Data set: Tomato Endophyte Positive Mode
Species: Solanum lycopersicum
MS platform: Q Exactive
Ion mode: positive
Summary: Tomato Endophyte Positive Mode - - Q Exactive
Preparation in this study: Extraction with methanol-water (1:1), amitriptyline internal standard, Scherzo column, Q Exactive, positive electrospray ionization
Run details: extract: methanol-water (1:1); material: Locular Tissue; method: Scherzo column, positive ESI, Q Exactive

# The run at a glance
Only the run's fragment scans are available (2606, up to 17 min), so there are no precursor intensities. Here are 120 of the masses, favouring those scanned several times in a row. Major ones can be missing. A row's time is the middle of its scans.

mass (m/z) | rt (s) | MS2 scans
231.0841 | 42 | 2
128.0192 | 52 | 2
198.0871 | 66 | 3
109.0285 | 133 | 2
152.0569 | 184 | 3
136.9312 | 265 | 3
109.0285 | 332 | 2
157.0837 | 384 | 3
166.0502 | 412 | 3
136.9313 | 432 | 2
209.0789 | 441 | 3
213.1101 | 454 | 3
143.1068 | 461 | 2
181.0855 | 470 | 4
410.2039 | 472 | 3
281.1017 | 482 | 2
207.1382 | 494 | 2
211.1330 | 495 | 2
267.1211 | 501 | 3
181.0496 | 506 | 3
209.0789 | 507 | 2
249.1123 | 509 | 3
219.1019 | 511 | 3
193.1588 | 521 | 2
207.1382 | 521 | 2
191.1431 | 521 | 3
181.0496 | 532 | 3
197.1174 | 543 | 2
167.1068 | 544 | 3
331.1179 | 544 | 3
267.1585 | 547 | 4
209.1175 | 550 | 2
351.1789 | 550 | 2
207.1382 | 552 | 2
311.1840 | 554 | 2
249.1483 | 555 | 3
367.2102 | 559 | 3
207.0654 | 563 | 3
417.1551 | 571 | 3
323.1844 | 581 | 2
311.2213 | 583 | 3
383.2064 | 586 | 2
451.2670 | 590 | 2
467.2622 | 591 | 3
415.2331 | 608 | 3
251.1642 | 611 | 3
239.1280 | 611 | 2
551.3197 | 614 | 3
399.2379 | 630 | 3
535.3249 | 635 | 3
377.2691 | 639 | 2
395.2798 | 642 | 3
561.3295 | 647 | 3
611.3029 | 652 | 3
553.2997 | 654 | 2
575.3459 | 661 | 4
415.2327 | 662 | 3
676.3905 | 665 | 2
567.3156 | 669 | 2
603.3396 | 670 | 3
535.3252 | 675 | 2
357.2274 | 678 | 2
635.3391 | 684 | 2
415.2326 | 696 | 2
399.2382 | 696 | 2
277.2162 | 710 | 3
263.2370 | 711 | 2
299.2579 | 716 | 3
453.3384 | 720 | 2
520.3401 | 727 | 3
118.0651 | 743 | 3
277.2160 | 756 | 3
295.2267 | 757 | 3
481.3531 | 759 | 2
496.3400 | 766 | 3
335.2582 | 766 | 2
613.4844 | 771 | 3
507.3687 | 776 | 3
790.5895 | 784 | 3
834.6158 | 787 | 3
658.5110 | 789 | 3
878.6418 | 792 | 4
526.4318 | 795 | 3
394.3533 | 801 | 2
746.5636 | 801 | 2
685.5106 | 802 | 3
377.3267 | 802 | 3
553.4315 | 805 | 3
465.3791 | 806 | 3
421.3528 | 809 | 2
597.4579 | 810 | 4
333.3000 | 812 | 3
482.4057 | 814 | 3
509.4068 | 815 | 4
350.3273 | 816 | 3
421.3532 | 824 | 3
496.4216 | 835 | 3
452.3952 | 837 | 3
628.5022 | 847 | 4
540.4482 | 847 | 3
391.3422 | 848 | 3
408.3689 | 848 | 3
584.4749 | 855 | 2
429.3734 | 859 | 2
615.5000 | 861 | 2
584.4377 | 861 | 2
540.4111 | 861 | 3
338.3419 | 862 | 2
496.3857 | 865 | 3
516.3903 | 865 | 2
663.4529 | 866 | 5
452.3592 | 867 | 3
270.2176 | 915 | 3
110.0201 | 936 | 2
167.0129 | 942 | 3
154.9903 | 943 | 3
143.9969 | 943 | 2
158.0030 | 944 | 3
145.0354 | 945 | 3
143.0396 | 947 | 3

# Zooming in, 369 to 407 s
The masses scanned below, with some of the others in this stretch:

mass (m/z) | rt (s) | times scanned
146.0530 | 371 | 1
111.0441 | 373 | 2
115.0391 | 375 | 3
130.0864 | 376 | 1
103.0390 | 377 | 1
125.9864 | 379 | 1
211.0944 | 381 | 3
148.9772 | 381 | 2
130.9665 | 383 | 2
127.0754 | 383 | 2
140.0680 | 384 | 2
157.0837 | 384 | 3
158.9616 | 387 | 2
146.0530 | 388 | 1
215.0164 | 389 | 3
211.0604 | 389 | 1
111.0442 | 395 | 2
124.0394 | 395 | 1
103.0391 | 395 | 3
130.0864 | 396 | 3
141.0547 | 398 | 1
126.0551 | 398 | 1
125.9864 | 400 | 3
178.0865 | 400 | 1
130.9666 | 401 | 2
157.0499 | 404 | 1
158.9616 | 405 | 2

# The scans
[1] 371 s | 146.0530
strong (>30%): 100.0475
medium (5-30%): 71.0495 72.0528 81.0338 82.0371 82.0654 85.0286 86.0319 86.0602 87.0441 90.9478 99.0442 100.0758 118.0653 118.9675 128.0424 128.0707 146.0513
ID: Composition C6H9O4+; not identified further. What was isolated is the M+1 isotope of that ion.

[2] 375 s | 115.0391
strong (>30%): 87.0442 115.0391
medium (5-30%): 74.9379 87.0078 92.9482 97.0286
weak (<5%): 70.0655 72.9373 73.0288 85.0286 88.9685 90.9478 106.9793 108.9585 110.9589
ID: C5H7O3+; most likely C5H6O3 as [M+H]+. No structure assigned. A better scan would help confirm this. Confidence 0.83.
Possible structures for C5H6O3 [M+H]+ (probability): CC1=C(O)C(=O)CO1: 0.14 | 2,3-dihydro-1,4-dioxepin-5-one, O=C1C=COCCO1: 0.07 | oxane-2,4-dione, O=C1CCOC(=O)C1: 0.04 | other: 0.75
Peaks: 115.0391 C5H7O3+ (precursor) | 97.0286 C5H5O2+ | 87.0442 C4H7O2+ | 87.0078 C3H3O3+

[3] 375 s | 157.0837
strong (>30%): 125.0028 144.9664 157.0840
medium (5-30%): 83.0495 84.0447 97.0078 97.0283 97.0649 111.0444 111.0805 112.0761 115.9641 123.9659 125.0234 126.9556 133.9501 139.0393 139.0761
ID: Ion formula probably C6H14NaO3+. The call may need more than this one scan.

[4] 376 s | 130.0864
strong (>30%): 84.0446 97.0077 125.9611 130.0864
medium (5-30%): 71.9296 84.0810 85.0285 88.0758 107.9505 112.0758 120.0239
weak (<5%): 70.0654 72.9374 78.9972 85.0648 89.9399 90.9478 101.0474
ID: C6H12NO2+; most likely C6H11NO2 as [M+H]+. No structure assigned. Confidence 0.86.
Peaks: 130.0864 C6H12NO2+ (precursor) | 112.0758 C6H10NO+ | 88.0758 C4H10NO+ | 85.0285 C4H5O2+ | 84.0810 C5H10N+ | 84.0446 C4H6NO+

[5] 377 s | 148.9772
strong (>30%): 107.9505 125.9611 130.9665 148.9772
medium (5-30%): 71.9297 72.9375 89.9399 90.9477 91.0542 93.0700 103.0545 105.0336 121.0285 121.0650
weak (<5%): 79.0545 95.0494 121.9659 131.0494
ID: Reads as iron adduct ion (FeC2H7NO3+). Confidence 0.97.

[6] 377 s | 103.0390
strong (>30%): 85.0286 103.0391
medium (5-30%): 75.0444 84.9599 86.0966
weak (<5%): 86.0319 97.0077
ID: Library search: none. No formula scored well. Neutral losses: H2O to 85.0286, CO to 75.0444. Fragments with one fitting formula: 85.0286 C4H5O2+, 75.0444 C3H7O2+.

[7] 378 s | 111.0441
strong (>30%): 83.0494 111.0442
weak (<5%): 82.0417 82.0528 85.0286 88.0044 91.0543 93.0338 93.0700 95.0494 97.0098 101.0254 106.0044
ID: C6H7O2+; most likely C6H6O2 as [M+H]+. No structure assigned. Confidence 0.82.
Possible structures for C6H6O2 [M+H]+ (probability): Hydroquinone, Oc1ccc(O)cc1: 0.09 | Resorcinol, Oc1cccc(O)c1: 0.06 | Catechol, Oc1ccccc1O: 0.06 | 5-Methylfurfural, Cc1ccc(C=O)o1: 0.04 | other: 0.75
Peaks: 111.0442 C6H7O2+ (precursor) | 93.0338 C6H5O+ | 83.0494 C5H7O+

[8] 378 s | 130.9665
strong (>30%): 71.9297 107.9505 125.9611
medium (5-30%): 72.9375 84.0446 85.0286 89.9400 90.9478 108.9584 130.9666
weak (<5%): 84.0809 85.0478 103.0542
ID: Reads as inorganic or metal-containing ion. Confidence 0.80.

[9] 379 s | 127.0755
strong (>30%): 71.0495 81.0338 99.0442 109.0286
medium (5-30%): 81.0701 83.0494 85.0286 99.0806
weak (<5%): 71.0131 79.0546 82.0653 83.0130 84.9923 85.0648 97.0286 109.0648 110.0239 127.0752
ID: C7H11O2+; most likely C7H10O2 as [M+H]+. No structure assigned. Confidence 0.80.
Possible structures for C7H10O2 [M+H]+ (probability): 2-(Ethoxymethyl)furan, CCOCc1ccco1: 0.31 | 6-heptynoic acid, C#CCCCCC(=O)O: 0.08 | 3-propylcyclobutane-1,2-dione, CCCC1CC(=O)C1=O: 0.03 | other: 0.58
Peaks: 127.0752 C7H11O2+ (precursor) | 99.0806 C6H11O+ | 99.0442 C5H7O2+ | 85.0286 C4H5O2+ | 83.0494 C5H7O+ | 83.0130 C4H3O2+ | 81.0701 C6H9+ | 81.0338 C5H5O+ | 71.0495 C4H7O+

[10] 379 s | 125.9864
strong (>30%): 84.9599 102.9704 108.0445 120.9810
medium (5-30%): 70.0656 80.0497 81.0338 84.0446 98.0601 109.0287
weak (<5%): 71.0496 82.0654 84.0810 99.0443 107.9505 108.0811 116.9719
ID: Reads as calcium adduct ion (CaC3H4NO2+). Confidence 0.65.

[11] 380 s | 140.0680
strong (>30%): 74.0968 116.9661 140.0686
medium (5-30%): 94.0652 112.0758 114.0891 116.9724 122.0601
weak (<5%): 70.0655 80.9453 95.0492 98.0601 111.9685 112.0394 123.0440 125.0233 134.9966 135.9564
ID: Reads as inorganic or metal-containing ion. A better scan would help confirm this. Confidence 0.73.

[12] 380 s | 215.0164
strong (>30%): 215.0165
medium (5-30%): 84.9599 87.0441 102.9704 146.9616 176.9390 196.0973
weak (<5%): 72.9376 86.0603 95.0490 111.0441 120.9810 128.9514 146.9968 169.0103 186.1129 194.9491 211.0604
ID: Ion formula probably C6H8NaO7+. A better scan would help confirm this.

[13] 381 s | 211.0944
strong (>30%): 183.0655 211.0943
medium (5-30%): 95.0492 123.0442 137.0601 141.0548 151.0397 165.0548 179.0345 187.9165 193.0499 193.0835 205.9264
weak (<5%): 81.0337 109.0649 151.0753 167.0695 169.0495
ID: Ion formula probably C9H16NaO4+. Another ion of the same compound would help confirm this.

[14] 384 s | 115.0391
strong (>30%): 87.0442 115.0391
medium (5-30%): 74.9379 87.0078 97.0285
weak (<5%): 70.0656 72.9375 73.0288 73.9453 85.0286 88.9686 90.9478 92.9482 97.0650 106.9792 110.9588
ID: C5H7O3+; most likely C5H6O3 as [M+H]+. No structure assigned. Confidence 0.88.
Possible structures for C5H6O3 [M+H]+ (probability): 2,3-dihydro-1,4-dioxepin-5-one, O=C1C=COCCO1: 0.10 | 2H-pyran-4,5-diol, OC1=CCOC=C1O: 0.03 | other: 0.87
Peaks: 115.0391 C5H7O3+ (precursor) | 97.0285 C5H5O2+ | 87.0442 C4H7O2+ | 87.0078 C3H3O3+

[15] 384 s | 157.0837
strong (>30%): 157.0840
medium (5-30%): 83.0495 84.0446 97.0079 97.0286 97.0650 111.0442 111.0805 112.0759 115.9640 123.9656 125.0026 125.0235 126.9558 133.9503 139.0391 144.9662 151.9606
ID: Ion formula probably C6H14NaO3+. The call may need more than this one scan.

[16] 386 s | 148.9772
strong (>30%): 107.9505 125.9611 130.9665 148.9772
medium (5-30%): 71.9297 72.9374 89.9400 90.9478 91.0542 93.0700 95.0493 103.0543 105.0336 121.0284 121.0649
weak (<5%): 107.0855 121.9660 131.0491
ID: Reads as iron adduct ion (FeC2H7NO3+). Confidence 0.97.

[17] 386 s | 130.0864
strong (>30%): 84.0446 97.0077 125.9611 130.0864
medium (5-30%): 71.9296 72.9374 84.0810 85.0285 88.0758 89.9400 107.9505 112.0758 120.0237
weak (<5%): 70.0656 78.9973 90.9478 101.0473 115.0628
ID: C6H12NO2+; most likely C6H11NO2 as [M+H]+. No structure assigned. Confidence 0.86.
Peaks: 130.0864 C6H12NO2+ (precursor) | 112.0758 C6H10NO+ | 88.0758 C4H10NO+ | 85.0285 C4H5O2+ | 84.0810 C5H10N+ | 84.0446 C4H6NO+

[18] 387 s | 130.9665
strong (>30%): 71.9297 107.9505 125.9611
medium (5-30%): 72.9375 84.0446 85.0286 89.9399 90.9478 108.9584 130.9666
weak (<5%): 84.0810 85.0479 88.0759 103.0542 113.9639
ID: Reads as inorganic or metal-containing ion. Confidence 0.80.

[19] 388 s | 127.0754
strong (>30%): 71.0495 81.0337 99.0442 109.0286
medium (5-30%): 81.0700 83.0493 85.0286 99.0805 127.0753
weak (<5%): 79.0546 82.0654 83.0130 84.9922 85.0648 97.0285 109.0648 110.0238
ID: C7H11O2+; most likely C7H10O2 as [M+H]+. No structure assigned. Confidence 0.80.
Possible structures for C7H10O2 [M+H]+ (probability): 2-(Ethoxymethyl)furan, CCOCc1ccco1: 0.31 | 6-heptynoic acid, C#CCCCCC(=O)O: 0.08 | 3-propylcyclobutane-1,2-dione, CCCC1CC(=O)C1=O: 0.03 | other: 0.58
Peaks: 127.0753 C7H11O2+ (precursor) | 109.0648 C7H9O+ | 99.0805 C6H11O+ | 99.0442 C5H7O2+ | 85.0286 C4H5O2+ | 83.0493 C5H7O+ | 81.0700 C6H9+ | 81.0337 C5H5O+ | 71.0495 C4H7O+

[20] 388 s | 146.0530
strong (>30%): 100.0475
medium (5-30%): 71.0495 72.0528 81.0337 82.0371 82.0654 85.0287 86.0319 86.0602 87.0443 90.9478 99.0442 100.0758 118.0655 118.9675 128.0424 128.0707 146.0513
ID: Composition C6H9O4+; not identified further. What was isolated is the M+1 isotope of that ion.

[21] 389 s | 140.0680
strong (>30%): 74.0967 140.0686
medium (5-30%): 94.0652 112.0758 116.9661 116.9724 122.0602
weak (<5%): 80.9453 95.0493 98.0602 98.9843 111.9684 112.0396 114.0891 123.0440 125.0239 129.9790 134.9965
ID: Reads as inorganic or metal-containing ion. A better scan would help confirm this. Confidence 0.77.

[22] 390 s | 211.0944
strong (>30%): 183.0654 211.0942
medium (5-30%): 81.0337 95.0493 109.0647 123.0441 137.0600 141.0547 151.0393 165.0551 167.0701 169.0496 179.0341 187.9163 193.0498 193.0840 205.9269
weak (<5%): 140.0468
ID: Ion formula probably C9H16NaO4+. Another ion of the same compound would help confirm this.

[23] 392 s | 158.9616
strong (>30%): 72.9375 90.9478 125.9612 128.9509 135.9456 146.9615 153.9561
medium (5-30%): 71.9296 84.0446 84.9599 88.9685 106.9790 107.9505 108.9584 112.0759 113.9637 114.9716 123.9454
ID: Reads as salt cluster ion. Confidence 0.80.

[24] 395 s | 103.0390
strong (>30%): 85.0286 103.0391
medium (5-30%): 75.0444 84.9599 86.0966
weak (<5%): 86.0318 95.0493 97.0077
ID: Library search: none. No formula scored well. Neutral losses: H2O to 85.0286, CO to 75.0444. Fragments with one fitting formula: 85.0286 C4H5O2+, 75.0444 C3H7O2+.

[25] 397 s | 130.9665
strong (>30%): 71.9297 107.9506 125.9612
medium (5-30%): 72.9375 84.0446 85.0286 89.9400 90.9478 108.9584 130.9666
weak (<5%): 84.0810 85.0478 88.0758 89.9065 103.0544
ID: Reads as inorganic or metal-containing ion. Confidence 0.80.

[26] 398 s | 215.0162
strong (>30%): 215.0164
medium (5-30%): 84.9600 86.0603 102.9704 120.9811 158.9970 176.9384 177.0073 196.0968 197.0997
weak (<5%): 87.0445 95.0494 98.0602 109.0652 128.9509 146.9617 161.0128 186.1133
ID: Ion formula probably C6H8NaO7+. A better scan would help confirm this.

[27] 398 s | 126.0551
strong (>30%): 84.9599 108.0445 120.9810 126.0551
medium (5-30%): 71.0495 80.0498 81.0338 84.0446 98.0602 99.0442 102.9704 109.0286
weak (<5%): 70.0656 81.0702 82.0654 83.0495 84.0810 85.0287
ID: C6H8NO2+; most likely C6H7NO2 as [M+H]+. No structure assigned.

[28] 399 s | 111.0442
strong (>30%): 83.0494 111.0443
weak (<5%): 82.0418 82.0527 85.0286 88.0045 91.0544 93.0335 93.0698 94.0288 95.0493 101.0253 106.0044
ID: C6H7O2+; most likely C6H6O2 as [M+H]+. No structure assigned. Confidence 0.82.
Possible structures for C6H6O2 [M+H]+ (probability): Hydroquinone, Oc1ccc(O)cc1: 0.09 | Resorcinol, Oc1cccc(O)c1: 0.06 | Catechol, Oc1ccccc1O: 0.06 | 5-Methylfurfural, Cc1ccc(C=O)o1: 0.04 | other: 0.75
Peaks: 111.0443 C6H7O2+ (precursor) | 93.0335 C6H5O+ | 83.0494 C5H7O+

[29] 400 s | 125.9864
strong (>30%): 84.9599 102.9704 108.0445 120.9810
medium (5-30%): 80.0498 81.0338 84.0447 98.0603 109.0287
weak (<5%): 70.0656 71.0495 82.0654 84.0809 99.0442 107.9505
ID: Reads as calcium adduct ion (CaC3H4NO2+). Confidence 0.65.

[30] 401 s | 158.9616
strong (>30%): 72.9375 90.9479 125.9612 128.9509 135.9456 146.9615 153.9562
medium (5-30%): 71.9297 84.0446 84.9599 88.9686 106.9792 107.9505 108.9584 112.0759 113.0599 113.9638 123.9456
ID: Reads as salt cluster ion. Confidence 0.80.

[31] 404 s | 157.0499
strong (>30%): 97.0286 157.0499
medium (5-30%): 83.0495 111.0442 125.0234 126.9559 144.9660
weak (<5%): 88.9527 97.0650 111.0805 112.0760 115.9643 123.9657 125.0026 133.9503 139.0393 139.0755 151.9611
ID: Ion formula probably C7H9O4+. Another ion of the same compound would help confirm this. Confidence 0.76.
Peaks: 157.0499 C7H9O4+ (precursor) | 139.0393 C7H7O3+ | 125.0234 C6H5O3+ | 111.0442 C6H7O2+ | 97.0286 C5H5O2+ | 83.0495 C5H7O+

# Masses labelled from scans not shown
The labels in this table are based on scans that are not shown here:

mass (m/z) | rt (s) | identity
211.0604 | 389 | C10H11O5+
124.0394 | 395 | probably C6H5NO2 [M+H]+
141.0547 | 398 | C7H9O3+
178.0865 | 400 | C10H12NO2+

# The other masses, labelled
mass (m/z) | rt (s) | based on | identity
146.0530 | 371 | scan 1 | perhaps an isotope peak of C6H9O4+
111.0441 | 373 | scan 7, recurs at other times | probably C6H6O2 [M+H]+ (perhaps background, or a peak's tail)
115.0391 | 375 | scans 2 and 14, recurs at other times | probably C5H6O3 [M+H]+ (perhaps background, or a peak's tail)
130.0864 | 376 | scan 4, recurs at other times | probably C6H11NO2 [M+H]+ (perhaps background, or a peak's tail)
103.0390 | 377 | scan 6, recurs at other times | unlabelled (perhaps background, or a peak's tail)
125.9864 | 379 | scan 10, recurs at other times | probably a calcium adduct ion (perhaps background, or a peak's tail)
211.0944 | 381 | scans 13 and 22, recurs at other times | tentatively C9H16NaO4+ (perhaps background, or a peak's tail)
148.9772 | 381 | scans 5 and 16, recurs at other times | probably an iron adduct ion (perhaps background, or a peak's tail)
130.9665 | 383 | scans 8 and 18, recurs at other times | probably an inorganic or metal-containing ion (perhaps background, or a peak's tail)
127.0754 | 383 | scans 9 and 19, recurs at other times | probably C7H10O2 [M+H]+ (perhaps background, or a peak's tail)
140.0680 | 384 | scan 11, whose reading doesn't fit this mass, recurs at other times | unlabelled (perhaps background, or a peak's tail)
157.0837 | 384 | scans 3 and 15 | tentatively C6H14NaO3+
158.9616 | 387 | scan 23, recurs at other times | probably a salt cluster ion (perhaps background, or a peak's tail)
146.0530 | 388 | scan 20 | perhaps an isotope peak of C6H9O4+
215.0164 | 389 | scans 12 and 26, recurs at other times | tentatively C6H8NaO7+ (perhaps background, or a peak's tail)
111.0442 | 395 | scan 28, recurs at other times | probably C6H6O2 [M+H]+ (perhaps background, or a peak's tail)
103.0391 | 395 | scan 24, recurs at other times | unlabelled (perhaps background, or a peak's tail)
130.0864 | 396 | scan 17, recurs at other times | probably C6H11NO2 [M+H]+ (perhaps background, or a peak's tail)
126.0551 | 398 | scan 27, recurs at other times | probably C6H7NO2 [M+H]+ (perhaps background, or a peak's tail)
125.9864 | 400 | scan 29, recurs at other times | probably a calcium adduct ion (perhaps background, or a peak's tail)
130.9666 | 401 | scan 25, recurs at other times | probably an inorganic or metal-containing ion (perhaps background, or a peak's tail)
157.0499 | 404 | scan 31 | tentatively C7H9O4+
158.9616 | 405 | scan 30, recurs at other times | probably a salt cluster ion (perhaps background, or a peak's tail)